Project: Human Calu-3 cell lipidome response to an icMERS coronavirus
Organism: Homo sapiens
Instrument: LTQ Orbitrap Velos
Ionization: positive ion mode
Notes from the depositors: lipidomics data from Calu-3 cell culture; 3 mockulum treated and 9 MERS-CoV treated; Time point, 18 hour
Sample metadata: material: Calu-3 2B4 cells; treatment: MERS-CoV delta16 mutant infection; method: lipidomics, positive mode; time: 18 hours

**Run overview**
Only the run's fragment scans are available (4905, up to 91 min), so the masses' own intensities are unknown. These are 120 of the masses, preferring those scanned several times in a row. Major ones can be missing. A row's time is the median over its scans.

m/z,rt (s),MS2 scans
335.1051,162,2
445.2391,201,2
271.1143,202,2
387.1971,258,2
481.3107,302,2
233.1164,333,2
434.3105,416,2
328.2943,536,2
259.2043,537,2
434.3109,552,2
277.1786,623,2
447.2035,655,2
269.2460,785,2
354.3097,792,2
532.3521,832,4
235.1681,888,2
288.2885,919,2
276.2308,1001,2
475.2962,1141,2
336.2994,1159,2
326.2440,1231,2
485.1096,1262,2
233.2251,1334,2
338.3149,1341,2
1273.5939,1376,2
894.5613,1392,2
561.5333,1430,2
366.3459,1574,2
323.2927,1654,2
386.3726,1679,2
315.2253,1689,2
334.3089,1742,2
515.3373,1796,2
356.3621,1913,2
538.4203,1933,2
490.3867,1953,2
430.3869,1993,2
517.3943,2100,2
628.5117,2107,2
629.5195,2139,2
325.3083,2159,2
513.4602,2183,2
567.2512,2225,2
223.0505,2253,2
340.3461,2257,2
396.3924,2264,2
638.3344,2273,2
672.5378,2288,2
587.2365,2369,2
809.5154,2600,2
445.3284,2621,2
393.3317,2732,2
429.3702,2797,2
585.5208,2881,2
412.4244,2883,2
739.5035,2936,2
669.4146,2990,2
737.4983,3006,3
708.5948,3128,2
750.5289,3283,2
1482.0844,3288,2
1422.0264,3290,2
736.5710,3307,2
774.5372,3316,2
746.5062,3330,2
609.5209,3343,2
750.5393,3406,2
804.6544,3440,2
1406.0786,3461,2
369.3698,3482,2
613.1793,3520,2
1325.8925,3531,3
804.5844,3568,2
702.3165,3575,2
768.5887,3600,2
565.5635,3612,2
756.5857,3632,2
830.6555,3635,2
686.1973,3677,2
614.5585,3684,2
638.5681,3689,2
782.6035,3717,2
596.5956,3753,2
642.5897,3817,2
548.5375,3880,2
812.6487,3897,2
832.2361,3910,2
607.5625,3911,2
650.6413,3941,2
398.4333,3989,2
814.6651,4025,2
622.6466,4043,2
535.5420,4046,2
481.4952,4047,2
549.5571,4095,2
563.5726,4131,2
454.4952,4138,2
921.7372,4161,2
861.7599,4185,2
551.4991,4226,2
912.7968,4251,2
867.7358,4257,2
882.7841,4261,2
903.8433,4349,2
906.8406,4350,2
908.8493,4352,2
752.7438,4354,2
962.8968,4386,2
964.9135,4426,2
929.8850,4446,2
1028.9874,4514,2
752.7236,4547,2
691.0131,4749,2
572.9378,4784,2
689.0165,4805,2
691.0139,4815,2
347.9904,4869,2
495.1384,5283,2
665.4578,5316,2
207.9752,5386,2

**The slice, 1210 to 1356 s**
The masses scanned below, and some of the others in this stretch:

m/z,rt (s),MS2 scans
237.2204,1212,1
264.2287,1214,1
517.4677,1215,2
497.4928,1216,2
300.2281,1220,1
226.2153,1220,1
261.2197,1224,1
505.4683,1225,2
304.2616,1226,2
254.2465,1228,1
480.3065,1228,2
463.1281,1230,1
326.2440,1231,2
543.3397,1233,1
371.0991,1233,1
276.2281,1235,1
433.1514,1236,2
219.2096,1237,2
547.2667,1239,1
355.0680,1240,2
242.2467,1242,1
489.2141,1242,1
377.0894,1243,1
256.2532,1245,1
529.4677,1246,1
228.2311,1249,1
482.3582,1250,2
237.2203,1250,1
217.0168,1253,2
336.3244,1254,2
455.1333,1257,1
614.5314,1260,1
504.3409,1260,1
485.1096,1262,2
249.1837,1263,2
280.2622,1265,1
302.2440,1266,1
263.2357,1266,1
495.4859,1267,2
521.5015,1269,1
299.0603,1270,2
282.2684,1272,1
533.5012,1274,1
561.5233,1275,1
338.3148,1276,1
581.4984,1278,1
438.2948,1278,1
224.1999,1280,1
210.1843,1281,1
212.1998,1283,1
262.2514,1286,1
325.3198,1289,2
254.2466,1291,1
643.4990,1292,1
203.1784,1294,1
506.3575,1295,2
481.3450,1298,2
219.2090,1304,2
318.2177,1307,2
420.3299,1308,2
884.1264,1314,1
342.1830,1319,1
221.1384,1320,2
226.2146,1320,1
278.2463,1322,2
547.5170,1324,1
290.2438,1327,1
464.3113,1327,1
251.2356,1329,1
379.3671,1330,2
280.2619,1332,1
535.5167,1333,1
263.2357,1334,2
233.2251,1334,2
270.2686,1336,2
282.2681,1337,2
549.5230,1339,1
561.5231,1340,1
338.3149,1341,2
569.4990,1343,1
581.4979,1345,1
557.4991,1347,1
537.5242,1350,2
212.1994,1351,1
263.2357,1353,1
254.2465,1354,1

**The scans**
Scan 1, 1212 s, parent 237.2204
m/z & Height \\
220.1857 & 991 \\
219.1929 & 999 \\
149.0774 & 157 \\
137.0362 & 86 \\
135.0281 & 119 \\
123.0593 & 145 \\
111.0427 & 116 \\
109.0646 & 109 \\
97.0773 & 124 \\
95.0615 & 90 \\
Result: Tentative composition C16H29O+. This scan alone may not settle the call. Some main peaks are unassigned, so the spectrum may be mixed.

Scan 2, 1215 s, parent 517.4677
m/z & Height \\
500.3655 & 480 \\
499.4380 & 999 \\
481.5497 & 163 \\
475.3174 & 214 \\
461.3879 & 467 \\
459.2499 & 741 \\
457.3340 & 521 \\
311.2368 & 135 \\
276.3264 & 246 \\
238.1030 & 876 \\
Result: Tentative composition C31H62N2NaO2+. This ion alone may not settle the call. Some main peaks are unassigned, so the spectrum may be mixed.

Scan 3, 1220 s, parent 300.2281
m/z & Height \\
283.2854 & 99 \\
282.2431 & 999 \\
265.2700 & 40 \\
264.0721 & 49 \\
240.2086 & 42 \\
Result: Ion formula C18H31NNaO+; adduct and structure open. This ion alone may not settle the call. Some main peaks are unassigned, so the spectrum may be mixed.

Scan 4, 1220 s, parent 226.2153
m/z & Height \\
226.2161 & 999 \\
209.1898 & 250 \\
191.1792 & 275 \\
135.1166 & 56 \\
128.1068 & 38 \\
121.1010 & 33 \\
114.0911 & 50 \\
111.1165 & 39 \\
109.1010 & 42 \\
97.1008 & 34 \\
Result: Ion formula C14H28NO+; adduct and structure open. Class: Fatty Acyls.
Peak formulas, by exact mass:
- m/z 226.2161 C14H28NO+ (precursor)
- m/z 209.1898 C14H25O+ (NH3 lost)
- m/z 191.1792 C14H23+ (H2O + NH3 lost)
- m/z 128.1068 C7H14NO+ (C7H14 lost)
- m/z 121.1010 C9H13+
- m/z 114.0911 C6H12NO+ (C8H16 lost)
- m/z 111.1165 C8H15+ (C6H13NO lost)
- m/z 109.1010 C8H13+ (C6H15NO lost)
- m/z 97.1008 C7H13+ (C7H15NO lost)

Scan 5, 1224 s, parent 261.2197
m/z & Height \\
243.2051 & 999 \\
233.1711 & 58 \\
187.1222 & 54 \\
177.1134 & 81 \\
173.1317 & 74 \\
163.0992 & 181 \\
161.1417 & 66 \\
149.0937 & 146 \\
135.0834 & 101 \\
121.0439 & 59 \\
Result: Ion formula C18H29O+; adduct and structure open. This scan alone may not settle the call. Some main peaks are unassigned, so the spectrum may be mixed.

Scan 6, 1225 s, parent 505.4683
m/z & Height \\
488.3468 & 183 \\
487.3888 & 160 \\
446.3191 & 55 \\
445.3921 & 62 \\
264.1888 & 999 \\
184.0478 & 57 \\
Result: Tentative composition C30H62N2NaO2+. This ion alone may not settle the call.

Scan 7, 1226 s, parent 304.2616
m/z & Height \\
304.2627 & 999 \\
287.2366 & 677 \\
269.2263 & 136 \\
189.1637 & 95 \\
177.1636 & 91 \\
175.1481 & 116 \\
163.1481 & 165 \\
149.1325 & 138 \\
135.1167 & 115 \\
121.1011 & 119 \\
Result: Ion formula C20H34NO+; adduct and structure open. Class: Fatty Acyls.
Peak formulas, by exact mass:
- m/z 304.2627 C20H34NO+ (precursor)
- m/z 287.2366 C20H31O+ (NH3 lost)
- m/z 269.2263 C20H29+ (H2O + NH3 lost)
- m/z 189.1637 C14H21+ (C6H13NO lost)
- m/z 177.1636 C13H21+ (C7H13NO lost)
- m/z 175.1481 C13H19+ (C7H15NO lost)
- m/z 163.1481 C12H19+ (C8H15NO lost)
- m/z 149.1325 C11H17+ (C9H17NO lost)
- m/z 135.1167 C10H15+ (C10H19NO lost)
- m/z 121.1011 C9H13+ (C11H21NO lost)

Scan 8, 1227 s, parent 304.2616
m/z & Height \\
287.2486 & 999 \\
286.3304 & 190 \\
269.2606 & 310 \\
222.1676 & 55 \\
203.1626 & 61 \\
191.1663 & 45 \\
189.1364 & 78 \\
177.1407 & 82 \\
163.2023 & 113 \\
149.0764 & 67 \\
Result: Tentative composition C20H34NO+. Some main peaks are unassigned, so the spectrum may be mixed.

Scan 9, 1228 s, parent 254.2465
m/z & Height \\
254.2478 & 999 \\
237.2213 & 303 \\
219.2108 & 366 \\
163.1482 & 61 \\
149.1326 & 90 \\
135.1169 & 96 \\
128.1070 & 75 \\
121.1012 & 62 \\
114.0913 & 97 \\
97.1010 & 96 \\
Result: Likely formula C16H31NO ([M+H]+, ion C16H32NO+). Class: Fatty Acyls.
Peak formulas, by exact mass:
- m/z 254.2478 C16H32NO+ (precursor)
- m/z 237.2213 C16H29O+ (NH3 lost)
- m/z 219.2108 C16H27+ (H2O + NH3 lost)
- m/z 135.1169 C10H15+
- m/z 128.1070 C7H14NO+ (C9H18 lost)
- m/z 121.1012 C9H13+
- m/z 114.0913 C6H12NO+ (C10H20 lost)
- m/z 97.1010 C7H13+ (C9H19NO lost)

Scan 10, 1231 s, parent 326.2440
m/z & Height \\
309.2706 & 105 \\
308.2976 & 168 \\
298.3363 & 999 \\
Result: Tentative composition C20H33NNaO+. This ion alone may not settle the call. Some main peaks are unassigned, so the spectrum may be mixed.

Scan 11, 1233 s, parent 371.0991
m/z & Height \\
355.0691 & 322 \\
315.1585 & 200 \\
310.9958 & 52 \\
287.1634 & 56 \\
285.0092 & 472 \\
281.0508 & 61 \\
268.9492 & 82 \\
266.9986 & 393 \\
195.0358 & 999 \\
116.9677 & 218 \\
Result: Reads as siloxane background ion.

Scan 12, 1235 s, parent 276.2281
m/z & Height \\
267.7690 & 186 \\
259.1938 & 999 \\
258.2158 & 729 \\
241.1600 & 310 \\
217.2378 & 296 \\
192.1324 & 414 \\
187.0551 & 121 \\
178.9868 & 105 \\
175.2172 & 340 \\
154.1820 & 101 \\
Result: Tentative composition C16H31NNaO+. This ion alone may not settle the call. Some main peaks are unassigned, so the spectrum may be mixed.

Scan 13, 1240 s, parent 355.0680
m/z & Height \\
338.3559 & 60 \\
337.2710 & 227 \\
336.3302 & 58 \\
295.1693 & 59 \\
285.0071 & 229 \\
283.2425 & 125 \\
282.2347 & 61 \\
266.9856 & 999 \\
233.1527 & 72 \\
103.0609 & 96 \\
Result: Reads as siloxane background ion. This scan alone may not settle the call.

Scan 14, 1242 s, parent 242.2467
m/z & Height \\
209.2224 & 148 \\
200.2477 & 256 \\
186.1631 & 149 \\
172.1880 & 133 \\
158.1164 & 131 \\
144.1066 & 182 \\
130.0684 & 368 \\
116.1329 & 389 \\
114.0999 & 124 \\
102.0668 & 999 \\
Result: Tentative composition C15H32NO+. This scan alone may not settle the call. Some main peaks are unassigned, so the spectrum may be mixed.

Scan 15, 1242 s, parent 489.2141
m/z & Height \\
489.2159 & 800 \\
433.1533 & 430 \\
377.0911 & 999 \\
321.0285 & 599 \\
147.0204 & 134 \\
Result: Neutral losses: C4H8 to 433.1533. Formula candidates: C28H35NaO4P+ 0.19.

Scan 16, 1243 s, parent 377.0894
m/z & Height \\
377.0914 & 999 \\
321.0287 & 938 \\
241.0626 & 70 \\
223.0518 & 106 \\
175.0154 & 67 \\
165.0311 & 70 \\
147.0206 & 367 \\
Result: Reads as metal adduct ion.

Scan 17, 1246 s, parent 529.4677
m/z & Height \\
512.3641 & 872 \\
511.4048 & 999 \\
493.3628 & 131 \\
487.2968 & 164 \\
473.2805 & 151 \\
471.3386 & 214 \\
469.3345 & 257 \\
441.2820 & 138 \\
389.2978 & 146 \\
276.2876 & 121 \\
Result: Tentative composition C32H62N2NaO2+. This ion alone may not settle the call. Some main peaks are unassigned, so the spectrum may be mixed.

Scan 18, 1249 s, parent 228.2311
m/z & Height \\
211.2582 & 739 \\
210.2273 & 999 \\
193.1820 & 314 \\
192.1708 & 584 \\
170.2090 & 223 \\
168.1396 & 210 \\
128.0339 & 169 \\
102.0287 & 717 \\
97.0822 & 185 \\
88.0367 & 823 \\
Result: No annotation.

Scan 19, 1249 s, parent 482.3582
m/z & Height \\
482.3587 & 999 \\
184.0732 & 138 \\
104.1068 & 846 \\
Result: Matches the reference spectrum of LPC O-16:0: C24H52NO6P, ion [M+H]+. Alternative with the same formula: PC O-16:0. Compound class: ether lysophosphatidylcholine.
Peak formulas, by exact mass:
- m/z 482.3587 C24H53NO6P+ (precursor)
- m/z 184.0732 C5H15NO4P+
- m/z 104.1068 C5H14NO+

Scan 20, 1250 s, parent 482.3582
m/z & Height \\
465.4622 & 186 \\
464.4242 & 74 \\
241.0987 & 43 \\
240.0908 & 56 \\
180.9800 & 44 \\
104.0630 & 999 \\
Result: Likely the lipid LPC O-16:0 (C24H52NO6P, [M+H]+). This scan alone may not settle the call.
Peak formulas, by exact mass:
- m/z 241.0987 C12H18O3P+

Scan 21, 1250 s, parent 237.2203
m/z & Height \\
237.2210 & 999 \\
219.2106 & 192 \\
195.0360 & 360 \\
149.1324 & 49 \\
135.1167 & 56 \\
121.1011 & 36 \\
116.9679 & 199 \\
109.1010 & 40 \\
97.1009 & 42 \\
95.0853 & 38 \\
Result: Ion formula C16H29O+; adduct and structure open.

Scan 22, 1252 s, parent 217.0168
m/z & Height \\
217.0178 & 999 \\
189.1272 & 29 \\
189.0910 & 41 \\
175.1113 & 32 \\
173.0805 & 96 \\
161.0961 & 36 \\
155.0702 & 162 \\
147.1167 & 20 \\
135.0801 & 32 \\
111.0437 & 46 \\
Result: No annotation.

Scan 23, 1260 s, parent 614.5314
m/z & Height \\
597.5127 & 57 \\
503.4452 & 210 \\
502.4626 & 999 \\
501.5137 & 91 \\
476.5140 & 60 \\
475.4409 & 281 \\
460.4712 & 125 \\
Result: Formula candidates: C36H72NO6+ 0.52. Top candidate: [M+NH4]+ of C36H68O6. If C36H72NO6+: peaks explained: 503.4452 C33H59O3+, 502.4626 C33H60NO2+.

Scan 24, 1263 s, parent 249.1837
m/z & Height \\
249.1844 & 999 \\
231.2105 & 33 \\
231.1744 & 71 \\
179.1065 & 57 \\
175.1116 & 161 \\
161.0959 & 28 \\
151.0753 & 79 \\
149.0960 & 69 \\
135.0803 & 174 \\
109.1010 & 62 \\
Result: Likely formula C16H24O2 ([M+H]+, ion C16H25O2+).
Peak formulas, by exact mass:
- m/z 249.1844 C16H25O2+ (precursor)
- m/z 231.1744 C16H23O+ (H2O lost)
- m/z 179.1065 C11H15O2+ (C5H10 lost)
- m/z 175.1116 C12H15O+ (C4H10O lost)
- m/z 161.0959 C11H13O+ (C5H12O lost)
- m/z 151.0753 C9H11O2+ (C7H14 lost)
- m/z 149.0960 C10H13O+ (C6H12O lost)
- m/z 135.0803 C9H11O+ (C7H14O lost)
- m/z 109.1010 C8H13+ (C8H12O2 lost)

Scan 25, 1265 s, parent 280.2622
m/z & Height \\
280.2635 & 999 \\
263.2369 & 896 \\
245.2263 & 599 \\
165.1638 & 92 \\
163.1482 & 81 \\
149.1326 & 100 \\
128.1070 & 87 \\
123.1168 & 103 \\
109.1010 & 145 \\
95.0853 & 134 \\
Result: Ion formula C18H34NO+; adduct and structure open.
Peak formulas, by exact mass:
- m/z 280.2635 C18H34NO+ (precursor)
- m/z 263.2369 C18H31O+ (NH3 lost)
- m/z 245.2263 C18H29+ (H2O + NH3 lost)
- m/z 165.1638 C12H21+ (C6H13NO lost)
- m/z 163.1482 C12H19+ (C6H15NO lost)
- m/z 149.1326 C11H17+ (C7H17NO lost)
- m/z 128.1070 C7H14NO+ (C11H20 lost)
- m/z 123.1168 C9H15+ (C9H19NO lost)
- m/z 109.1010 C8H13+ (C10H21NO lost)
- m/z 95.0853 C7H11+ (C11H23NO lost)

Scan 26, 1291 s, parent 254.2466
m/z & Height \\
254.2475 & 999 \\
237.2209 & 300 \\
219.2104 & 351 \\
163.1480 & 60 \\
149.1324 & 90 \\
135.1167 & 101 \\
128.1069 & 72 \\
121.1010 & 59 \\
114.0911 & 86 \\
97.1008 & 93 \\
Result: Likely formula C16H31NO ([M+H]+, ion C16H32NO+). Class: Fatty Acyls.
Peak formulas, by exact mass:
- m/z 254.2475 C16H32NO+ (precursor)
- m/z 237.2209 C16H29O+ (NH3 lost)
- m/z 219.2104 C16H27+ (H2O + NH3 lost)
- m/z 135.1167 C10H15+
- m/z 128.1069 C7H14NO+ (C9H18 lost)
- m/z 121.1010 C9H13+
- m/z 114.0911 C6H12NO+ (C10H20 lost)
- m/z 97.1008 C7H13+ (C9H19NO lost)

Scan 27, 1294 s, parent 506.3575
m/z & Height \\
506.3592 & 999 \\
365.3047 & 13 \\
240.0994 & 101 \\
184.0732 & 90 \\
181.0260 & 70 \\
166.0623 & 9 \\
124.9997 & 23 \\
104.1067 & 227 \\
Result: [M+H]+ of LPC O-18:2, C26H52NO6P.
Peak formulas, by exact mass:
- m/z 506.3592 C26H53NO6P+ (precursor)
- m/z 365.3047 C23H41O3+
- m/z 240.0994 C8H19NO5P+
- m/z 184.0732 C5H15NO4P+
- m/z 181.0260 C5H10O5P+
- m/z 166.0623 C5H13NO3P+
- m/z 124.9997 C2H6O4P+
- m/z 104.1067 C5H14NO+

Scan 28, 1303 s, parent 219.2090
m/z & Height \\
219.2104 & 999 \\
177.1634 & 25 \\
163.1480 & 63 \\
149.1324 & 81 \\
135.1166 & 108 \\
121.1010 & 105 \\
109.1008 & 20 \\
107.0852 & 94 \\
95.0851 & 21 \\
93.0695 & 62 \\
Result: Ion formula C16H27+; adduct and structure open.
Peak formulas, by exact mass:
- m/z 219.2104 C16H27+ (precursor)
- m/z 177.1634 C13H21+ (C3H6 lost)
- m/z 163.1480 C12H19+ (C4H8 lost)
- m/z 149.1324 C11H17+ (C5H10 lost)
- m/z 135.1166 C10H15+ (C6H12 lost)
- m/z 121.1010 C9H13+ (C7H14 lost)
- m/z 109.1008 C8H13+ (C8H14 lost)
- m/z 107.0852 C8H11+ (C8H16 lost)
- m/z 95.0851 C7H11+ (C9H16 lost)
- m/z 93.0695 C7H9+ (C9H18 lost)

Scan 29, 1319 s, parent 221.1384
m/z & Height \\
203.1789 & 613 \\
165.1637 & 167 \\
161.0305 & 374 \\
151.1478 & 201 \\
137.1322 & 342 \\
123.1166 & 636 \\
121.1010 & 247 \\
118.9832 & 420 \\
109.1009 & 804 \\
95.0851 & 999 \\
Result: Small ions: 151.1478 C11H19+. Formula candidates: C11H17N4O+ 0.22.

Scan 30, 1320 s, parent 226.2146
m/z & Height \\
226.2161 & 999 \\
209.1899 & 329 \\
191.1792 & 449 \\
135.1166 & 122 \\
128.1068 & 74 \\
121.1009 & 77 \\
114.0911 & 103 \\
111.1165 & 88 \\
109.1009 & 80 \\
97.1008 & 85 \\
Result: Ion formula C14H28NO+; adduct and structure open. Class: Fatty Acyls.
Peak formulas, by exact mass:
- m/z 226.2161 C14H28NO+ (precursor)
- m/z 209.1899 C14H25O+ (NH3 lost)
- m/z 191.1792 C14H23+ (H2O + NH3 lost)
- m/z 128.1068 C7H14NO+ (C7H14 lost)
- m/z 121.1009 C9H13+
- m/z 114.0911 C6H12NO+ (C8H16 lost)
- m/z 111.1165 C8H15+ (C6H13NO lost)
- m/z 109.1009 C8H13+ (C6H15NO lost)
- m/z 97.1008 C7H13+ (C7H15NO lost)

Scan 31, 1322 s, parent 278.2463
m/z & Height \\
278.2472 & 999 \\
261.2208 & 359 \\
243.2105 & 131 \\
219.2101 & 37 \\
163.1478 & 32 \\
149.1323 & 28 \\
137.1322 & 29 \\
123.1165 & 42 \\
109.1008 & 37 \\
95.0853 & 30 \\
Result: Ion formula C18H32NO+; adduct and structure open.
Peak formulas, by exact mass:
- m/z 278.2472 C18H32NO+ (precursor)
- m/z 261.2208 C18H29O+ (NH3 lost)
- m/z 243.2105 C18H27+ (H2O + NH3 lost)
- m/z 219.2101 C16H27+ (C2H5NO lost)
- m/z 163.1478 C12H19+ (C6H13NO lost)
- m/z 149.1323 C11H17+ (C7H15NO lost)
- m/z 137.1322 C10H17+ (C8H15NO lost)
- m/z 123.1165 C9H15+ (C9H17NO lost)
- m/z 109.1008 C8H13+ (C10H19NO lost)
- m/z 95.0853 C7H11+ (C11H21NO lost)

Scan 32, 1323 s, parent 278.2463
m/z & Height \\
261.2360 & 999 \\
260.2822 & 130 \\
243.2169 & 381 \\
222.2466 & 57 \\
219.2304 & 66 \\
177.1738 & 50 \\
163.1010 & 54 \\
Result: Ion formula C18H32NO+; adduct and structure open. This scan alone may not settle the call. Some main peaks are unassigned, so the spectrum may be mixed.

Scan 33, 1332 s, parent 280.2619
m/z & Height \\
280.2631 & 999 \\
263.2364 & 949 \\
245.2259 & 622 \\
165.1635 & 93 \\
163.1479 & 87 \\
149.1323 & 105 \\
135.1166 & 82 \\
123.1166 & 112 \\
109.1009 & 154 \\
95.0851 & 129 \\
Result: Ion formula C18H34NO+; adduct and structure open.
Peak formulas, by exact mass:
- m/z 280.2631 C18H34NO+ (precursor)
- m/z 263.2364 C18H31O+ (NH3 lost)
- m/z 245.2259 C18H29+ (H2O + NH3 lost)
- m/z 165.1635 C12H21+ (C6H13NO lost)
- m/z 163.1479 C12H19+ (C6H15NO lost)
- m/z 149.1323 C11H17+ (C7H17NO lost)
- m/z 135.1166 C10H15+ (C8H19NO lost)
- m/z 123.1166 C9H15+ (C9H19NO lost)
- m/z 109.1009 C8H13+ (C10H21NO lost)
- m/z 95.0851 C7H11+ (C11H23NO lost)

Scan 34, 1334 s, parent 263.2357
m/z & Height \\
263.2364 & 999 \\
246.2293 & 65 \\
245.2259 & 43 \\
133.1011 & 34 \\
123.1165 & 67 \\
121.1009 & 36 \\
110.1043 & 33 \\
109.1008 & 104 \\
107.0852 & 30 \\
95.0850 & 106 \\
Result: Ion formula C18H31O+; adduct and structure open.
Peak formulas, by exact mass:
- m/z 263.2364 C18H31O+ (precursor)
- m/z 245.2259 C18H29+ (H2O lost)
- m/z 133.1011 C10H13+ (C8H18O lost)
- m/z 123.1165 C9H15+ (C9H16O lost)
- m/z 121.1009 C9H13+ (C9H18O lost)
- m/z 109.1008 C8H13+ (C10H18O lost)
- m/z 107.0852 C8H11+ (C10H20O lost)
- m/z 95.0850 C7H11+ (C11H20O lost)

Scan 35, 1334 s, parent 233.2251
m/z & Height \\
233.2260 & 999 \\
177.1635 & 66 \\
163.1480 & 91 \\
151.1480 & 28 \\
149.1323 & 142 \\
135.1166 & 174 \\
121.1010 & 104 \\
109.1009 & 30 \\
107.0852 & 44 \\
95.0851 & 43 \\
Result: Ion formula C17H29+; adduct and structure open.
Peak formulas, by exact mass:
- m/z 233.2260 C17H29+ (precursor)
- m/z 177.1635 C13H21+ (C4H8 lost)
- m/z 163.1480 C12H19+ (C5H10 lost)
- m/z 151.1480 C11H19+ (C6H10 lost)
- m/z 149.1323 C11H17+ (C6H12 lost)
- m/z 135.1166 C10H15+ (C7H14 lost)
- m/z 121.1010 C9H13+ (C8H16 lost)
- m/z 109.1009 C8H13+ (C9H16 lost)
- m/z 107.0852 C8H11+ (C9H18 lost)
- m/z 95.0851 C7H11+ (C10H18 lost)

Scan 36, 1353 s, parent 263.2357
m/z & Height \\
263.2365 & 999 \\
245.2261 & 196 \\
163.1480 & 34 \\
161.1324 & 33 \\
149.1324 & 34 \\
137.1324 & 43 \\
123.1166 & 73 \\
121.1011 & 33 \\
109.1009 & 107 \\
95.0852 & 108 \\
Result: Ion formula C18H31O+; adduct and structure open. Class: Fatty Acyls.
Peak formulas, by exact mass:
- m/z 263.2365 C18H31O+ (precursor)
- m/z 245.2261 C18H29+ (H2O lost)
- m/z 163.1480 C12H19+ (C6H12O lost)
- m/z 161.1324 C12H17+ (C6H14O lost)
- m/z 149.1324 C11H17+ (C7H14O lost)
- m/z 137.1324 C10H17+ (C8H14O lost)
- m/z 123.1166 C9H15+ (C9H16O lost)
- m/z 121.1011 C9H13+ (C9H18O lost)
- m/z 109.1009 C8H13+ (C10H18O lost)
- m/z 95.0852 C7H11+ (C11H20O lost)

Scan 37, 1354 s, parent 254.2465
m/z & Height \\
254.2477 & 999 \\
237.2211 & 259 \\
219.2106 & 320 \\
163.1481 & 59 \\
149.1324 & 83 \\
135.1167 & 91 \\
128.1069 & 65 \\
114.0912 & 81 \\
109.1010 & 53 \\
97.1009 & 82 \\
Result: Likely formula C16H31NO ([M+H]+, ion C16H32NO+). Class: Fatty Acyls.
Peak formulas, by exact mass:
- m/z 254.2477 C16H32NO+ (precursor)
- m/z 237.2211 C16H29O+ (NH3 lost)
- m/z 219.2106 C16H27+ (H2O + NH3 lost)
- m/z 135.1167 C10H15+
- m/z 128.1069 C7H14NO+ (C9H18 lost)
- m/z 114.0912 C6H12NO+ (C10H20 lost)
- m/z 109.1010 C8H13+ (C8H19NO lost)
- m/z 97.1009 C7H13+ (C9H19NO lost)

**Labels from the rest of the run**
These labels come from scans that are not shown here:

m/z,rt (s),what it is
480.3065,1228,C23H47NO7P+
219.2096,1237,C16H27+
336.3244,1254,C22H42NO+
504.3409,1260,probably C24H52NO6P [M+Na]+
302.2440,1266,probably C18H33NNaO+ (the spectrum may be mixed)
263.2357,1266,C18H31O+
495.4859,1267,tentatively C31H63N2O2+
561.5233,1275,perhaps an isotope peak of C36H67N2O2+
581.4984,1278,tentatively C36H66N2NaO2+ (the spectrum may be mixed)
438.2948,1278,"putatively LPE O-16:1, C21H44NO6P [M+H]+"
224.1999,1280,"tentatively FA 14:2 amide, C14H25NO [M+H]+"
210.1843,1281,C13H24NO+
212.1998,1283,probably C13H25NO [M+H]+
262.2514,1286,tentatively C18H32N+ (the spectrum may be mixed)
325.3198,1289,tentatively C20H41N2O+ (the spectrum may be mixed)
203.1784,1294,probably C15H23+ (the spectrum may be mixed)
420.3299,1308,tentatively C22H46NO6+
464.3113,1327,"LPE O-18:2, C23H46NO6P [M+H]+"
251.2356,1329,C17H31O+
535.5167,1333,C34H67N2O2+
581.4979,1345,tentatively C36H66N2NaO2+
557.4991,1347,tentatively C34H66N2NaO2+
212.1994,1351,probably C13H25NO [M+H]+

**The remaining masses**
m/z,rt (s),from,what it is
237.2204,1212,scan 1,tentatively C16H29O+ (the spectrum may be mixed)
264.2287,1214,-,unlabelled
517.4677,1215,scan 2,tentatively C31H62N2NaO2+ (the spectrum may be mixed)
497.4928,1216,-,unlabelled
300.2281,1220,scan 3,probably C18H31NNaO+ (the spectrum may be mixed)
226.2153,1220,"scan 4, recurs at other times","C14H28NO+ (perhaps background, or a peak's tail)"
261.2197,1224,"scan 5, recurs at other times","probably C18H29O+ (the spectrum may be mixed) (perhaps background, or a peak's tail)"
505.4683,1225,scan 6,tentatively C30H62N2NaO2+
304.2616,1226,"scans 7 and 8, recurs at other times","C20H34NO+ (perhaps background, or a peak's tail)"
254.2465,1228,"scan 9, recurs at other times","probably C16H31NO [M+H]+ (perhaps background, or a peak's tail)"
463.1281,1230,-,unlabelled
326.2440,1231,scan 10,tentatively C20H33NNaO+ (the spectrum may be mixed)
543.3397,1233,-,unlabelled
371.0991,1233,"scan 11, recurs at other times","probably a siloxane background ion (perhaps background, or a peak's tail)"
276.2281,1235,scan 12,tentatively C16H31NNaO+ (the spectrum may be mixed)
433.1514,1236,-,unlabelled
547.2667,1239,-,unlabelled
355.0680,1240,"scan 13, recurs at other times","probably a siloxane background ion (perhaps background, or a peak's tail)"
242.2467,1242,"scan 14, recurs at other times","tentatively C15H32NO+ (the spectrum may be mixed) (perhaps background, or a peak's tail)"
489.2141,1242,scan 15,unlabelled
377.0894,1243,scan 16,probably a metal adduct ion
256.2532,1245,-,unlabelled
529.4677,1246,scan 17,tentatively C32H62N2NaO2+ (the spectrum may be mixed)
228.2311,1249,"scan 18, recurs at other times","unlabelled (perhaps background, or a peak's tail)"
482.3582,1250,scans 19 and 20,"putatively LPC O-16:0 or an isomer, C24H52NO6P [M+H]+"
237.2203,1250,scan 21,probably C16H29O+
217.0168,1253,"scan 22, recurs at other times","unlabelled (perhaps background, or a peak's tail)"
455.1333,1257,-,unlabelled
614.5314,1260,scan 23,unlabelled
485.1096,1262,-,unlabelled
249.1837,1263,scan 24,probably C16H24O2 [M+H]+
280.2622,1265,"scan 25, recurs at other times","C18H34NO+ (perhaps background, or a peak's tail)"
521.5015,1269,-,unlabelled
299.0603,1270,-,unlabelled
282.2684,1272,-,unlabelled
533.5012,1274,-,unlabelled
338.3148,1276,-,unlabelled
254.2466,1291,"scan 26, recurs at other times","probably C16H31NO [M+H]+ (perhaps background, or a peak's tail)"
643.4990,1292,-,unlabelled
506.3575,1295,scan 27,"LPC O-18:2, C26H52NO6P [M+H]+"
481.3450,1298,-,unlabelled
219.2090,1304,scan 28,C16H27+
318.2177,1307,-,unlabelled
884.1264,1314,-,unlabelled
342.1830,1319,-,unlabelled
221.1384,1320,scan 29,unlabelled
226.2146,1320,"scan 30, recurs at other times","C14H28NO+ (perhaps background, or a peak's tail)"
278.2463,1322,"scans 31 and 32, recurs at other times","C18H32NO+ (perhaps background, or a peak's tail)"
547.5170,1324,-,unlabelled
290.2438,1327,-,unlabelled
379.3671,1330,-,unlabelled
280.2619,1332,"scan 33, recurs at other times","C18H34NO+ (perhaps background, or a peak's tail)"
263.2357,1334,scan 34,C18H31O+
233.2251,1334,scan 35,C17H29+
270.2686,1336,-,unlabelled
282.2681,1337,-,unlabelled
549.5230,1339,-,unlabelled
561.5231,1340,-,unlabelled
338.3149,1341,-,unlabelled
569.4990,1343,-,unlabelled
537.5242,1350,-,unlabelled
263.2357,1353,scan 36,C18H31O+
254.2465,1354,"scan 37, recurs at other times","probably C16H31NO [M+H]+ (perhaps background, or a peak's tail)"